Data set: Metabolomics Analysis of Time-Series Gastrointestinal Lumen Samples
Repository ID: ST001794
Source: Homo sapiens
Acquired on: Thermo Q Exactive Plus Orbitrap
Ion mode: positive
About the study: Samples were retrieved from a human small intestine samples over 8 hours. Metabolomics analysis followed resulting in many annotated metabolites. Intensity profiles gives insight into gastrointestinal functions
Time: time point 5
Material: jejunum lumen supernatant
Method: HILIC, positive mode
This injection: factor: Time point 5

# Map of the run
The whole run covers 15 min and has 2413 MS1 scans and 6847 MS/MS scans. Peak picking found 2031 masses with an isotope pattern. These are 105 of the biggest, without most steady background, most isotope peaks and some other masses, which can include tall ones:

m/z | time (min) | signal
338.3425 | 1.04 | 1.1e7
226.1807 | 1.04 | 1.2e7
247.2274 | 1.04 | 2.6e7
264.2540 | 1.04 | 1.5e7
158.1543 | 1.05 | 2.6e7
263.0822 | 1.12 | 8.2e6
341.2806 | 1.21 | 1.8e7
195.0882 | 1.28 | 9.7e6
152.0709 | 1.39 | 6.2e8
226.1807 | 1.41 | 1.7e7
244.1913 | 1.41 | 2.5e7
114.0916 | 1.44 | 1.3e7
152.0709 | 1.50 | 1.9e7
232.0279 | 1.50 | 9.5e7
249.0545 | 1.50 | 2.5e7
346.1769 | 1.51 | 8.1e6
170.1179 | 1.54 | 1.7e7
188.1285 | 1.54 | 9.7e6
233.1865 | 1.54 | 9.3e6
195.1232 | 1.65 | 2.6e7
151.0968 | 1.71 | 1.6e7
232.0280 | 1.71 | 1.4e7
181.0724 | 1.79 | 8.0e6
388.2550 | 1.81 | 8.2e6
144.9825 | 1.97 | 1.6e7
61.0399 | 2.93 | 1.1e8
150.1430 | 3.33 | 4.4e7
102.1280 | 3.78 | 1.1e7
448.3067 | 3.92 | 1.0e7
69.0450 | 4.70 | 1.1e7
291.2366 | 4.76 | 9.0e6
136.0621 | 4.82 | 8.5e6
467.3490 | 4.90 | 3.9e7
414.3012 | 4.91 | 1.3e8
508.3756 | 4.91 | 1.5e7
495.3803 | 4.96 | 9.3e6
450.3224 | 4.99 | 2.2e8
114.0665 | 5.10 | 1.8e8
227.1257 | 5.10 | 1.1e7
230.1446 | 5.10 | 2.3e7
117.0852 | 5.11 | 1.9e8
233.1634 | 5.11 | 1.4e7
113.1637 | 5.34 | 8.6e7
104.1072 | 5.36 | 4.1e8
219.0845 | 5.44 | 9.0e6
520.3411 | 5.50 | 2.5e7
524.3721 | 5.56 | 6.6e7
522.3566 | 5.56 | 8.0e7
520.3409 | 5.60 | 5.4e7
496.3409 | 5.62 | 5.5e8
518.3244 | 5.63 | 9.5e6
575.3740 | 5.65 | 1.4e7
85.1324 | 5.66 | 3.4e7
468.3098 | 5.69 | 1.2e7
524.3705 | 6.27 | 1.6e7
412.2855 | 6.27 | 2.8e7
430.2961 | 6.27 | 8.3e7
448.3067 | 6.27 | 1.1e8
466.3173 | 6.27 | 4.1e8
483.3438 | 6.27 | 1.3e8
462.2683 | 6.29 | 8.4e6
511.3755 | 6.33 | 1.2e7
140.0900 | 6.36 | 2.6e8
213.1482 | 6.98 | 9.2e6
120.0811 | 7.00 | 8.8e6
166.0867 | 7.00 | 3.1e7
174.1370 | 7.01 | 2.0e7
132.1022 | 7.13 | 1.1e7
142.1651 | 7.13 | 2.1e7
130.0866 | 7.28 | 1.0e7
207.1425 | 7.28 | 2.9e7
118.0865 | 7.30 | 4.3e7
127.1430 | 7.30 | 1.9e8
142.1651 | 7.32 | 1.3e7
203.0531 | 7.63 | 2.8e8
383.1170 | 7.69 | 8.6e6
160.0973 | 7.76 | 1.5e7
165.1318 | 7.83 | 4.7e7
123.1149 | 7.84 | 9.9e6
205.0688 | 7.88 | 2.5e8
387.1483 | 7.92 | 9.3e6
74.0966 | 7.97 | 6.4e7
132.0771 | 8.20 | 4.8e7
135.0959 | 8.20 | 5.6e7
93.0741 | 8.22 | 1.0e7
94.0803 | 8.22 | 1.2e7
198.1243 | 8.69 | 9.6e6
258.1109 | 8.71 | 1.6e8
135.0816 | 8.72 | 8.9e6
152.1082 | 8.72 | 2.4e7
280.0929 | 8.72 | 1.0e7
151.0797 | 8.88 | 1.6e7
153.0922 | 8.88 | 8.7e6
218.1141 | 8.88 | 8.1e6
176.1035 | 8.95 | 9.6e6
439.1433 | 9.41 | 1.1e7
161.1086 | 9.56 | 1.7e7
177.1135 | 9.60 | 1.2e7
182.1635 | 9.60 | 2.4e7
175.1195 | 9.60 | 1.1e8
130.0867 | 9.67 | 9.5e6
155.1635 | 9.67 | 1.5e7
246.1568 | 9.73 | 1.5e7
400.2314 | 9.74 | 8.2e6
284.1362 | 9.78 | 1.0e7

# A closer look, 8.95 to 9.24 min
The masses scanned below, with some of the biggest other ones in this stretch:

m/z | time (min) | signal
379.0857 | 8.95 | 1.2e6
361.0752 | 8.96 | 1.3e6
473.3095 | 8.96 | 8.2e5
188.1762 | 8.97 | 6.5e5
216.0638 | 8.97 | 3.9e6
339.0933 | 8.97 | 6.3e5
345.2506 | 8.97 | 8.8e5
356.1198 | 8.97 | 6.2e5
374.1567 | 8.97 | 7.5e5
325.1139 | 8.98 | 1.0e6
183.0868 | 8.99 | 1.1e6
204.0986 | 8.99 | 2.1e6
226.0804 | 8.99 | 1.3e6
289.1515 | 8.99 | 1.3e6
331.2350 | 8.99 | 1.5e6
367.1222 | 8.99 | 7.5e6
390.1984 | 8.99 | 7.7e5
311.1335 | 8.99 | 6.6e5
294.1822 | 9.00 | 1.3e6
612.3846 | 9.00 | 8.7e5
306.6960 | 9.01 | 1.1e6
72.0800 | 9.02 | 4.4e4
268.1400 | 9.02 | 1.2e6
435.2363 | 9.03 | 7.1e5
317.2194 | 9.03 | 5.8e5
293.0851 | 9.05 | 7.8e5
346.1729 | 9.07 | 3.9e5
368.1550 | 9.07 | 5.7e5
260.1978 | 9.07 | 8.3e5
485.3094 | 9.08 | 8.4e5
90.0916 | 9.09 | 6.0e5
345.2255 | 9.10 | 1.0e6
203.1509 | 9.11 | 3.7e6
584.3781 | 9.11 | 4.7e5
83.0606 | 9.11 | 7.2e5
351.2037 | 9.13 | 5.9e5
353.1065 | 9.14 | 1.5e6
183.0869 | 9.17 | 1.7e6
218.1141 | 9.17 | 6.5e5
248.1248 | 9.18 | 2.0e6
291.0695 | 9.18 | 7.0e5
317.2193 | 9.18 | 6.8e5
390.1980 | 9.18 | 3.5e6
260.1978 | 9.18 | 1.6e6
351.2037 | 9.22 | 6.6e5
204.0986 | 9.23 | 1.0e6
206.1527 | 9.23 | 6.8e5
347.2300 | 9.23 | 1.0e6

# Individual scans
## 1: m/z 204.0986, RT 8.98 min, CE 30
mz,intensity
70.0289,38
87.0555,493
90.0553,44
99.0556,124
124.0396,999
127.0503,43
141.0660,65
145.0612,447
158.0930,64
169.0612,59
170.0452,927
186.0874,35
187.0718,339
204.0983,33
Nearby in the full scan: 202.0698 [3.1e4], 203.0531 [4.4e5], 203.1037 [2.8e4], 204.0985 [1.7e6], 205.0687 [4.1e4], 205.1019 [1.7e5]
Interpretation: [M+H]+ of C7H13N3O4; a weak lead is Asn-Ala, CC(NC(=O)C(N)CC(N)=O)C(=O)O or something close to it. Class: Carboxylic acids and derivatives.
Annotated peaks:
204.0983 C7H14N3O4+ precursor
187.0718 C7H11N2O4+ (NH3 lost)
169.0612 C7H9N2O3+ (H2O + NH3 lost)
158.0930 C6H12N3O2+ (CH2O2 lost)
145.0612 C5H9N2O3+ (C2H5NO lost)
141.0660 C6H9N2O2+ (CH5NO2 lost)
127.0503 C5H7N2O2+ (C2H7NO2 lost)
124.0396 C6H6NO2+
99.0556 C4H7N2O+ (C3H7NO3 lost)
90.0553 C3H8NO2+ (C4H6N2O2 lost)
87.0555 C3H7N2O+ (C4H7NO3 lost)

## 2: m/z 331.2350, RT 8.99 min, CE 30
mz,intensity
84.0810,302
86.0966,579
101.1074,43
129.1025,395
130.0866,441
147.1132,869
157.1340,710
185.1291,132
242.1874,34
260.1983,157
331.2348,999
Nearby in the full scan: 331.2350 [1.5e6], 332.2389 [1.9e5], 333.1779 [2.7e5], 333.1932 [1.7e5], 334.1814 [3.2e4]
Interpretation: [M+H]+ of C15H30N4O4; a weak lead is alanylisoleucyllysine, CCC(C)C(NC(=O)C(C)N)C(=O)NC(CCCCN)C(=O)O or something close to it. Class: Polypeptides.
Possible structures for C15H30N4O4 [M+H]+ (probability):
alanylisoleucyllysine, CCC(C)C(NC(=O)C(C)N)C(=O)NC(CCCCN)C(=O)O, p=0.08
alanylleucyllysine, CC(C)CC(NC(=O)C(C)N)C(=O)NC(CCCCN)C(=O)O, p=0.06
something else, p=0.86
Annotated peaks:
331.2348 C15H31N4O4+ precursor
260.1983 C12H26N3O3+ (C3H5NO lost)
185.1291 C9H17N2O2+ (C6H14N2O2 lost)
157.1340 C8H17N2O+ (C7H14N2O3 lost)
147.1132 C6H15N2O2+ (C9H16N2O2 lost)
130.0866 C6H12NO2+
129.1025 C6H13N2O+
101.1074 C5H13N2+
86.0966 C5H12N+
84.0810 C5H10N+

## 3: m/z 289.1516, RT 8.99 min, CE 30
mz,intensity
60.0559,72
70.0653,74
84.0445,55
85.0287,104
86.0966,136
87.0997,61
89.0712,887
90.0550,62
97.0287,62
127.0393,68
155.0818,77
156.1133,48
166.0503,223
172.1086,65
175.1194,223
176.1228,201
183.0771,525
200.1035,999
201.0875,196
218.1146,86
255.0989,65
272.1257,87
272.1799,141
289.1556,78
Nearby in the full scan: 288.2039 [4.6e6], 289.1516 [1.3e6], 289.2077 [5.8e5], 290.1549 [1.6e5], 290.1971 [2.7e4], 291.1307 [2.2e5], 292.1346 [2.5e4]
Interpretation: C11H21N4O5+; most likely C11H20N4O5 as [M+H]+. No structure assigned.
Possible structures for C11H20N4O5 [M+H]+ (probability):
Ala-Gln-Ala, CC(N)C(=O)NC(CCC(N)=O)C(=O)NC(C)C(=O)O, p=0.49
something else, p=0.51
Annotated peaks:
272.1257 C11H18N3O5+ (NH3 lost)
218.1146 C8H16N3O4+ (C3H5NO lost)
201.0875 C8H13N2O4+ (C3H8N2O lost)
200.1035 C8H14N3O3+ (C3H7NO2 lost)
183.0771 C8H11N2O3+ (C3H10N2O2 lost)
175.1194 C6H15N4O2+ (C5H6O3 lost)
172.1086 C7H14N3O2+ (C4H7NO3 lost)
166.0503 C8H8NO3+
156.1133 C7H14N3O+ (C4H7NO4 lost)
155.0818 C7H11N2O2+ (C4H10N2O3 lost)
127.0393 C6H7O3+ (C5H14N4O2 lost)
97.0287 C5H5O2+ (C6H16N4O3 lost)
90.0550 C3H8NO2+ (C8H13N3O3 lost)
89.0712 C3H9N2O+
86.0966 C5H12N+
85.0287 C4H5O2+
84.0445 C4H6NO+
70.0653 C4H8N+

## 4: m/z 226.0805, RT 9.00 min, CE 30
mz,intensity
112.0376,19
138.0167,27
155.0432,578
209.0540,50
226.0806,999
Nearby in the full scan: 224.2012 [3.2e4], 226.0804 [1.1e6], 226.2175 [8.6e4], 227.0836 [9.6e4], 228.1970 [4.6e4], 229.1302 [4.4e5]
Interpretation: Comes out with scan 1, and together they fit one molecule, C7H13N3O4, as [M+H]+ there and [M+Na]+ here. That would make the ion C7H13N3NaO4+.
Possible structures for C7H13N3O4 [M+Na]+ (probability):
ala-asn, CC(N)C(=O)NC(CC(N)=O)C(=O)O, p=0.26
Asn-Ala, CC(NC(=O)C(N)CC(N)=O)C(=O)O, p=0.07
something else, p=0.67
Annotated peaks:
226.0806 C7H13N3NaO4+ precursor
209.0540 C7H10N2NaO4+ (NH3 lost)
155.0432 C4H8N2NaO3+ (C3H5NO lost)
138.0167 C4H5NNaO3+ (C3H8N2O lost)

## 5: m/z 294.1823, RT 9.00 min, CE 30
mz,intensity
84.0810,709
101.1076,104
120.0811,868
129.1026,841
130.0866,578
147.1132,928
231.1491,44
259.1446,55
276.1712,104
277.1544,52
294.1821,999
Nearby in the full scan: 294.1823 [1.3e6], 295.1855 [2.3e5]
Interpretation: Likely phenylalanyllysine, NCCCCC(NC(=O)C(N)Cc1ccccc1)C(=O)O or a close isomer (C15H23N3O3, [M+H]+). Class: Carboxylic acids and derivatives.
Annotated peaks:
294.1821 C15H24N3O3+ precursor
277.1544 C15H21N2O3+ (NH3 lost)
276.1712 C15H22N3O2+ (H2O lost)
259.1446 C15H19N2O2+ (H2O + NH3 lost)
231.1491 C14H19N2O+ (CH5NO2 lost)
147.1132 C6H15N2O2+ (C9H9NO lost)
130.0866 C6H12NO2+ (C9H12N2O lost)
129.1026 C6H13N2O+ (C9H11NO2 lost)
120.0811 C8H10N+ (C7H14N2O3 lost)
101.1076 C5H13N2+ (C10H11NO3 lost)
84.0810 C5H10N+

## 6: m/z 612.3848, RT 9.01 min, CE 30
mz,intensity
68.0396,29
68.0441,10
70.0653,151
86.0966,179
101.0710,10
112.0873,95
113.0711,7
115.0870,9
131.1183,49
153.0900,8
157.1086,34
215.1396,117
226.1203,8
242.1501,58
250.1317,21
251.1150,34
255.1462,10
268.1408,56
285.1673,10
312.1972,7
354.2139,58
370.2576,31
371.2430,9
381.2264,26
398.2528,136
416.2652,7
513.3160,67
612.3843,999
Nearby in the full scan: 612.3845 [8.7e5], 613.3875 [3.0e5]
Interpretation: Best ion formula, uncertain: C27H50N9O7+.
Annotated peaks:
612.3843 C27H50N9O7+ precursor
513.3160 C22H41N8O6+ (C5H9NO lost)
398.2528 C17H32N7O4+
371.2430 C20H35O6+
370.2576 C16H32N7O3+
354.2139 C16H28N5O4+
312.1972 C20H26NO2+
268.1408 C11H18N5O3+
255.1462 C11H19N4O3+
251.1150 C11H15N4O3+
250.1317 C13H18N2O3+•
242.1501 C11H20N3O3+
215.1396 C10H19N2O3+
157.1086 C6H13N4O+
131.1183 C6H15N2O+
115.0870 C5H11N2O+
113.0711 C5H9N2O+
112.0873 C5H10N3+
101.0710 C4H9N2O+
86.0966 C5H12N+
70.0653 C4H8N+

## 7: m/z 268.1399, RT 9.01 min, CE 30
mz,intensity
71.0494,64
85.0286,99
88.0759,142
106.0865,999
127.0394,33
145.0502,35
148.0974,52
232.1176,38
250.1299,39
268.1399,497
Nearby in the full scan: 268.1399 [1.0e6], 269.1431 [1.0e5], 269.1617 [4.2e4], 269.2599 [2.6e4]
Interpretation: Elutes with scan 6, whose fragments include this mass, so it may be a piece broken off in the ion source. From this scan alone: The ion is C10H22NO7+.
Annotated peaks:
268.1399 C10H22NO7+ precursor
148.0974 C6H14NO3+ (C4H8O4 lost)
106.0865 C4H12NO2+ (C6H10O5 lost)
88.0759 C4H10NO+ (C6H12O6 lost)
85.0286 C4H5O2+
71.0494 C4H7O+ (C6H15NO6 lost)

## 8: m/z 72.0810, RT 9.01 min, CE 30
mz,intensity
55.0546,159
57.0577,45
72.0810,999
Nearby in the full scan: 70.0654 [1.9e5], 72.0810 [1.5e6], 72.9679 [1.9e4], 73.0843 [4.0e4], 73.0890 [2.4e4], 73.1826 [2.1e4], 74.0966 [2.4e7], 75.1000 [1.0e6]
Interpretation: The ion is C4H10N+.
Annotated peaks:
72.0810 C4H10N+ precursor
55.0546 C4H7+ (NH3 lost)

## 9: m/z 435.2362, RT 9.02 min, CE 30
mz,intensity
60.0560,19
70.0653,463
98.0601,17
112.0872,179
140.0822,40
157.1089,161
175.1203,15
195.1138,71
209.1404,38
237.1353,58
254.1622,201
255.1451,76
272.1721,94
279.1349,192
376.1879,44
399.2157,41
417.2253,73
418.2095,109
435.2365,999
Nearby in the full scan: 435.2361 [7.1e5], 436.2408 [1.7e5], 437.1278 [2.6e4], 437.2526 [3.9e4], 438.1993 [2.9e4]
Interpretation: C20H31N6O5+; most likely C20H30N6O5 as [M+H]+. No structure assigned.
Possible structures for C20H30N6O5 [M+H]+ (probability):
Arg-Pro-Tyr, NC(N)=NCCCC(N)C(=O)N1CCCC1C(=O)NC(Cc1ccc(O)cc1)C(=O)O, p=0.46
something else, p=0.54
Annotated peaks:
435.2365 C20H31N6O5+ precursor
418.2095 C20H28N5O5+ (NH3 lost)
417.2253 C20H29N6O4+ (H2O lost)
399.2157 C20H27N6O3+ (2 H2O lost)
376.1879 C19H26N3O5+ (CH5N3 lost)
279.1349 C14H19N2O4+ (C6H12N4O lost)
272.1721 C11H22N5O3+ (C9H9NO2 lost)
255.1451 C11H19N4O3+ (C9H12N2O2 lost)
254.1622 C11H20N5O2+ (C9H11NO3 lost)
237.1353 C11H17N4O2+ (C9H14N2O3 lost)
209.1404 C10H17N4O+
195.1138 C10H15N2O2+
157.1089 C6H13N4O+
140.0822 C6H10N3O+
112.0872 C5H10N3+
70.0653 C4H8N+

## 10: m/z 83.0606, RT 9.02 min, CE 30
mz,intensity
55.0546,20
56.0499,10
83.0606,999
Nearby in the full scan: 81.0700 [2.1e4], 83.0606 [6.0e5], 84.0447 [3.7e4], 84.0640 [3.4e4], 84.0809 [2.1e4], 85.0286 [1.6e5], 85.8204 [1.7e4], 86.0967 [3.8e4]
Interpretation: C4H7N2+; most likely C4H6N2 as [M+H]+. No structure assigned.

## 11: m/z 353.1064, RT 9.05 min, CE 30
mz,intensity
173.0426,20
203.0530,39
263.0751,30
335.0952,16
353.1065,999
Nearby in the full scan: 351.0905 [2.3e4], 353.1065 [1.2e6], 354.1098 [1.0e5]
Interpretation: C11H22NaO11+; most likely C11H22O11 as [M+Na]+. No structure assigned.
Annotated peaks:
353.1065 C11H22NaO11+ precursor
335.0952 C11H20NaO10+ (H2O lost)
263.0751 C8H16NaO8+ (C3H6O3 lost)
203.0530 C6H12NaO6+ (C5H10O5 lost)
173.0426 C5H10NaO5+ (C6H12O6 lost)

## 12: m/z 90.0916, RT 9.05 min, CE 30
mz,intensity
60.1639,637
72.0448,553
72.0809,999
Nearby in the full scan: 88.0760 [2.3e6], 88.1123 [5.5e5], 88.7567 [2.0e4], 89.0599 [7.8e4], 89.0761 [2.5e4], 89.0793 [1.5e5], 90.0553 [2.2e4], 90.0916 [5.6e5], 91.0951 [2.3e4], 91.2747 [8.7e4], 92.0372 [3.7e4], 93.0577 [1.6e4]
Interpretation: [M+H]+ of C4H11NO; a weak lead is Dimethylethanolamine, CN(C)CCO or something close to it.

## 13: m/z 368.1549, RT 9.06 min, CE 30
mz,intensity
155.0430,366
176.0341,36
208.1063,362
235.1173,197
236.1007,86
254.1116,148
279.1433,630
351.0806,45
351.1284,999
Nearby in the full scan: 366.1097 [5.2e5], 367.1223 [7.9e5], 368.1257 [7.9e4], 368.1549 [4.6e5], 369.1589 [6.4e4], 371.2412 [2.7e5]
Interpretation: Losses from the precursor: NH3 to 351.1284.

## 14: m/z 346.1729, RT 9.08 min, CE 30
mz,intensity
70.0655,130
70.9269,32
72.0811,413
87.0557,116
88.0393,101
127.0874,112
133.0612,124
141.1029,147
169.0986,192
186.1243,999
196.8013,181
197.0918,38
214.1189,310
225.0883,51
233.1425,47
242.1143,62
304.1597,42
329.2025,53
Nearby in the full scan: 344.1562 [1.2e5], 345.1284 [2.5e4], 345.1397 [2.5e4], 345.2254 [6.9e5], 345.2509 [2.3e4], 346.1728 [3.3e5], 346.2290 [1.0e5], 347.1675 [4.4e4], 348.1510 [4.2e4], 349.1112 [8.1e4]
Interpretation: Fragments with one fitting formula: 141.1029 C7H13N2O+, 127.0874 C6H11N2O+, 88.0393 C3H6NO2+, 87.0557 C3H7N2O+, 72.0811 C4H10N+, 70.0655 C4H8N+. Tentative formulas, best first: C13H24N5O6+, score 0.25.

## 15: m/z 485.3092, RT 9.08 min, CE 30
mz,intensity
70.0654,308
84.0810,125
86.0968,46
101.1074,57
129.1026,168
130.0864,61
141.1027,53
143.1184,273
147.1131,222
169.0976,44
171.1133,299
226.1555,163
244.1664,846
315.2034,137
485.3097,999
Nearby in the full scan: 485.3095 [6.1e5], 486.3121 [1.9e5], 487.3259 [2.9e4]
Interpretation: Fragments with one fitting formula: 171.1133 C8H15N2O2+, 169.0976 C8H13N2O2+, 147.1131 C6H15N2O2+, 143.1184 C7H15N2O+, 141.1027 C7H13N2O+, 130.0864 C6H12NO2+, 129.1026 C6H13N2O+, 101.1074 C5H13N2+, 86.0968 C5H12N+, 84.0810 C5H10N+, 70.0654 C4H8N+. Often a marker: 70.0654 (proline immonium); isomers are possible. Tentative formulas, best first: C22H41N6O6+, score 0.42.

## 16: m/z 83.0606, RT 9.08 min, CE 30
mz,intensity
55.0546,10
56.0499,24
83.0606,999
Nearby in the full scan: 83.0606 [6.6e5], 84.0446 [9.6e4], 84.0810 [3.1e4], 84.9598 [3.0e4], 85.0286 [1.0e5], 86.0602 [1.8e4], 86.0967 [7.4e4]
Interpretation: C4H7N2+; most likely C4H6N2 as [M+H]+. No structure assigned.
Possible structures for C4H6N2 [M+H]+ (probability):
Fomepizole, Cc1cn[nH]c1, p=0.35
4-methylimidazole, Cc1cnc[nH]1, p=0.05
N-methylpyrazole, Cn1cccn1, p=0.04
5-methyl-1H-pyrazole, Cc1ccn[nH]1, p=0.03
1-Methylimidazole, Cn1ccnc1, p=0.03
something else, p=0.50
Annotated peaks:
83.0606 C4H7N2+ precursor
56.0499 C3H6N+ (HCN lost)

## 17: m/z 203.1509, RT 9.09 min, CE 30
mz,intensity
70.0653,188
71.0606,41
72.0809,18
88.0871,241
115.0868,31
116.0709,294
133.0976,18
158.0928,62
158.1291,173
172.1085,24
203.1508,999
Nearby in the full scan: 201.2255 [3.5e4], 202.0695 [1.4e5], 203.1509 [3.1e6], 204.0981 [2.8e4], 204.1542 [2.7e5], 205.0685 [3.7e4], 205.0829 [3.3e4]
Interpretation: [M+H]+ of C8H18N4O2; best candidate, uncertain: Symmetric dimethylarginine, CN=C(NC)NCCCC(N)C(=O)O. Class: Carboxylic acids and derivatives.
Possible structures for C8H18N4O2 [M+H]+ (probability):
Symmetric dimethylarginine, CN=C(NC)NCCCC(N)C(=O)O, p=0.53
N,N-dimethylarginine, [H]N=C(NCCCC(N)C(=O)O)N(C)C, p=0.12
something else, p=0.35
Annotated peaks:
203.1508 C8H19N4O2+ precursor
172.1085 C7H14N3O2+ (CH5N lost)
158.1291 C7H16N3O+ (CH3NO lost)
158.0928 C6H12N3O2+ (C2H7N lost)
133.0976 C5H13N2O2+ (C3H6N2 lost)
116.0709 C5H10NO2+ (C3H9N3 lost)
115.0868 C5H11N2O+ (C3H8N2O lost)
88.0871 C3H10N3+ (C5H9NO2 lost)
72.0809 C4H10N+ (C4H9N3O2 lost)
71.0606 C3H7N2+ (C5H12N2O2 lost)
70.0653 C4H8N+ (C4H11N3O2 lost)

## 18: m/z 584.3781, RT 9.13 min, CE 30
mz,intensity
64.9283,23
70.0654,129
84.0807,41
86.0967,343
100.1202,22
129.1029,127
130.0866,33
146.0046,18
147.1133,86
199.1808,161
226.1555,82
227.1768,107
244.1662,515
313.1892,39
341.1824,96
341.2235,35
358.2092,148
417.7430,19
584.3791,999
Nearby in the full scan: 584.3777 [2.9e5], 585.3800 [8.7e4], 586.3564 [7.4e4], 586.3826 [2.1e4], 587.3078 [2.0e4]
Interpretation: Fragments with one fitting formula: 147.1133 C6H15N2O2+, 130.0866 C6H12NO2+, 129.1029 C6H13N2O+, 86.0967 C5H12N+, 84.0807 C5H10N+, 70.0654 C4H8N+. Often a marker: 86.0967 (leucine or isoleucine immonium), 70.0654 (proline immonium); isomers are possible.

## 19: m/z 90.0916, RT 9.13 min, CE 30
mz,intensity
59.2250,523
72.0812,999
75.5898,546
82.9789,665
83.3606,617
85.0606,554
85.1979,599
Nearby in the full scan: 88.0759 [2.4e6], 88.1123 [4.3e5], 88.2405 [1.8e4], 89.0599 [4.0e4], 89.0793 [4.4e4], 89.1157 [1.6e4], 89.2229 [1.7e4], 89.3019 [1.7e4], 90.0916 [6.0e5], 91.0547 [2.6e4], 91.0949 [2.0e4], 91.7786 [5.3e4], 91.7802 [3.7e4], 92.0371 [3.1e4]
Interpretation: C4H12NO+; most likely C4H11NO as [M+H]+. No structure assigned. Some main peaks are unassigned, so the spectrum may be mixed.

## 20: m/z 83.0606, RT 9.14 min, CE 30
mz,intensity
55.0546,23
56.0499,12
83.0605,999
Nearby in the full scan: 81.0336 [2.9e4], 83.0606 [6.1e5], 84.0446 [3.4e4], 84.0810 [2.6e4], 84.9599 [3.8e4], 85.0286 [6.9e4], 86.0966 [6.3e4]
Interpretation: C4H7N2+; most likely C4H6N2 as [M+H]+. No structure assigned.

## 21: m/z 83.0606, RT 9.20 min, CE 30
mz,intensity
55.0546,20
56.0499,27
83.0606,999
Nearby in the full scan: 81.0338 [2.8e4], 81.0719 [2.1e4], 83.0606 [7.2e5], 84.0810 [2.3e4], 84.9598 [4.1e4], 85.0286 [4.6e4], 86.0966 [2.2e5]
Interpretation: The ion is C4H7N2+. Possibly formed in the source.
Annotated peaks:
83.0606 C4H7N2+ precursor
56.0499 C3H6N+ (HCN lost)

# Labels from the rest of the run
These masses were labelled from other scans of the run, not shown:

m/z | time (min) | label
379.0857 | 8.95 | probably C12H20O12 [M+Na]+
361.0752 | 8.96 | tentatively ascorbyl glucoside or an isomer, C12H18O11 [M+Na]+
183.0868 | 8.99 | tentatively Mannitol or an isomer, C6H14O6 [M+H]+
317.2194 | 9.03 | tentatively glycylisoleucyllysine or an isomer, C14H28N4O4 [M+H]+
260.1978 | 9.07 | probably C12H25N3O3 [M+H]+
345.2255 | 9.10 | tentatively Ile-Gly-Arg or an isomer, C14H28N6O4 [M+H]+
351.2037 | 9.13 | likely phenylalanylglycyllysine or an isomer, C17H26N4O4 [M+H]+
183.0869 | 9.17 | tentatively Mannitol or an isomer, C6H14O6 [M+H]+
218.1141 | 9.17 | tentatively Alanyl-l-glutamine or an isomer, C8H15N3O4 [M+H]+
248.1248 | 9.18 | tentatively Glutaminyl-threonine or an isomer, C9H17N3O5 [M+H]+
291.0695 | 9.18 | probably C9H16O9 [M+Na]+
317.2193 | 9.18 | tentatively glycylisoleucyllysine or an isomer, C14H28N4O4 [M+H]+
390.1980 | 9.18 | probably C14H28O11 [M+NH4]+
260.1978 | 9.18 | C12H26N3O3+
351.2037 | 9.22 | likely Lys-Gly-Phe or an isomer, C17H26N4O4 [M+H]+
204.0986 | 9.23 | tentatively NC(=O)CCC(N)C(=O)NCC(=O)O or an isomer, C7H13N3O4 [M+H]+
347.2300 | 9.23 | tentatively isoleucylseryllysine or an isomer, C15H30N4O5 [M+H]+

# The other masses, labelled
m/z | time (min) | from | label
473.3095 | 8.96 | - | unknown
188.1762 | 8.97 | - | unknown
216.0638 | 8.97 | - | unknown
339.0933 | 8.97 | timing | probably [M+H]+ of the molecule that gives 361.0752 (tentatively ascorbyl glucoside or an isomer)
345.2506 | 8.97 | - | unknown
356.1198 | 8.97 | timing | probably [M+NH4]+ of the molecule that gives 361.0752 (tentatively ascorbyl glucoside or an isomer)
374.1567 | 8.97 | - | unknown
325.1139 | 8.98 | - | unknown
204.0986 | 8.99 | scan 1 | tentatively Asn-Ala or an isomer, C7H13N3O4 [M+H]+
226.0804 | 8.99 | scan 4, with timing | probably [M+Na]+ of the molecule that gives 204.0986 (tentatively Asn-Ala or an isomer)
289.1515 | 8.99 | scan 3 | probably C11H20N4O5 [M+H]+
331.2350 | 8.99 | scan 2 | tentatively alanylisoleucyllysine or an isomer, C15H30N4O4 [M+H]+
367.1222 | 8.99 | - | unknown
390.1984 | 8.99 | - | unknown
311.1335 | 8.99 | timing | probably [M+Na]+ of the molecule that gives 289.1515 (C11H20N4O5)
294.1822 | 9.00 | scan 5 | likely phenylalanyllysine or an isomer, C15H23N3O3 [M+H]+
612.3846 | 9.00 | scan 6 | tentatively C27H50N9O7+
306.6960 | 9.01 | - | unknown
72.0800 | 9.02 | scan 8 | C4H10N+
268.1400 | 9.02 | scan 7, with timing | C10H22NO7+, probably an in-source fragment of the molecule that gives 612.3846 (tentatively C27H50N9O7+)
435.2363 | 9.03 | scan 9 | probably C20H30N6O5 [M+H]+
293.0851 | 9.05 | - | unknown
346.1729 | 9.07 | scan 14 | unknown
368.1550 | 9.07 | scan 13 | unknown
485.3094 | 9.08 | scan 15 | unknown
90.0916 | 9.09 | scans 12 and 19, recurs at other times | tentatively Dimethylethanolamine or an isomer, C4H11NO [M+H]+ (perhaps background, or a peak's tail)
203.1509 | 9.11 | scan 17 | tentatively Symmetric dimethylarginine, C8H18N4O2 [M+H]+
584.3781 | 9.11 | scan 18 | unknown
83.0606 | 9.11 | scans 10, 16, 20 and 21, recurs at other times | probably C4H6N2 [M+H]+ (perhaps background, or a peak's tail)
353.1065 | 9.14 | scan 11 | probably C11H22O11 [M+Na]+
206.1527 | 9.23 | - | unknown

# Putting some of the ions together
- At 8.96 min, 3 masses probably come from one molecule, tentatively ascorbyl glucoside or an isomer (C12H18O11): 361.0752 [M+Na]+, 339.0933 [M+H]+ and 356.1198 [M+NH4]+.
- At 8.99 min, 2 masses probably come from one molecule, tentatively Asn-Ala or an isomer (C7H13N3O4): 204.0986 [M+H]+ and 226.0804 [M+Na]+.
- At 8.99 min, 2 masses probably come from one molecule, C11H20N4O5: 289.1515 [M+H]+ and 311.1335 [M+Na]+.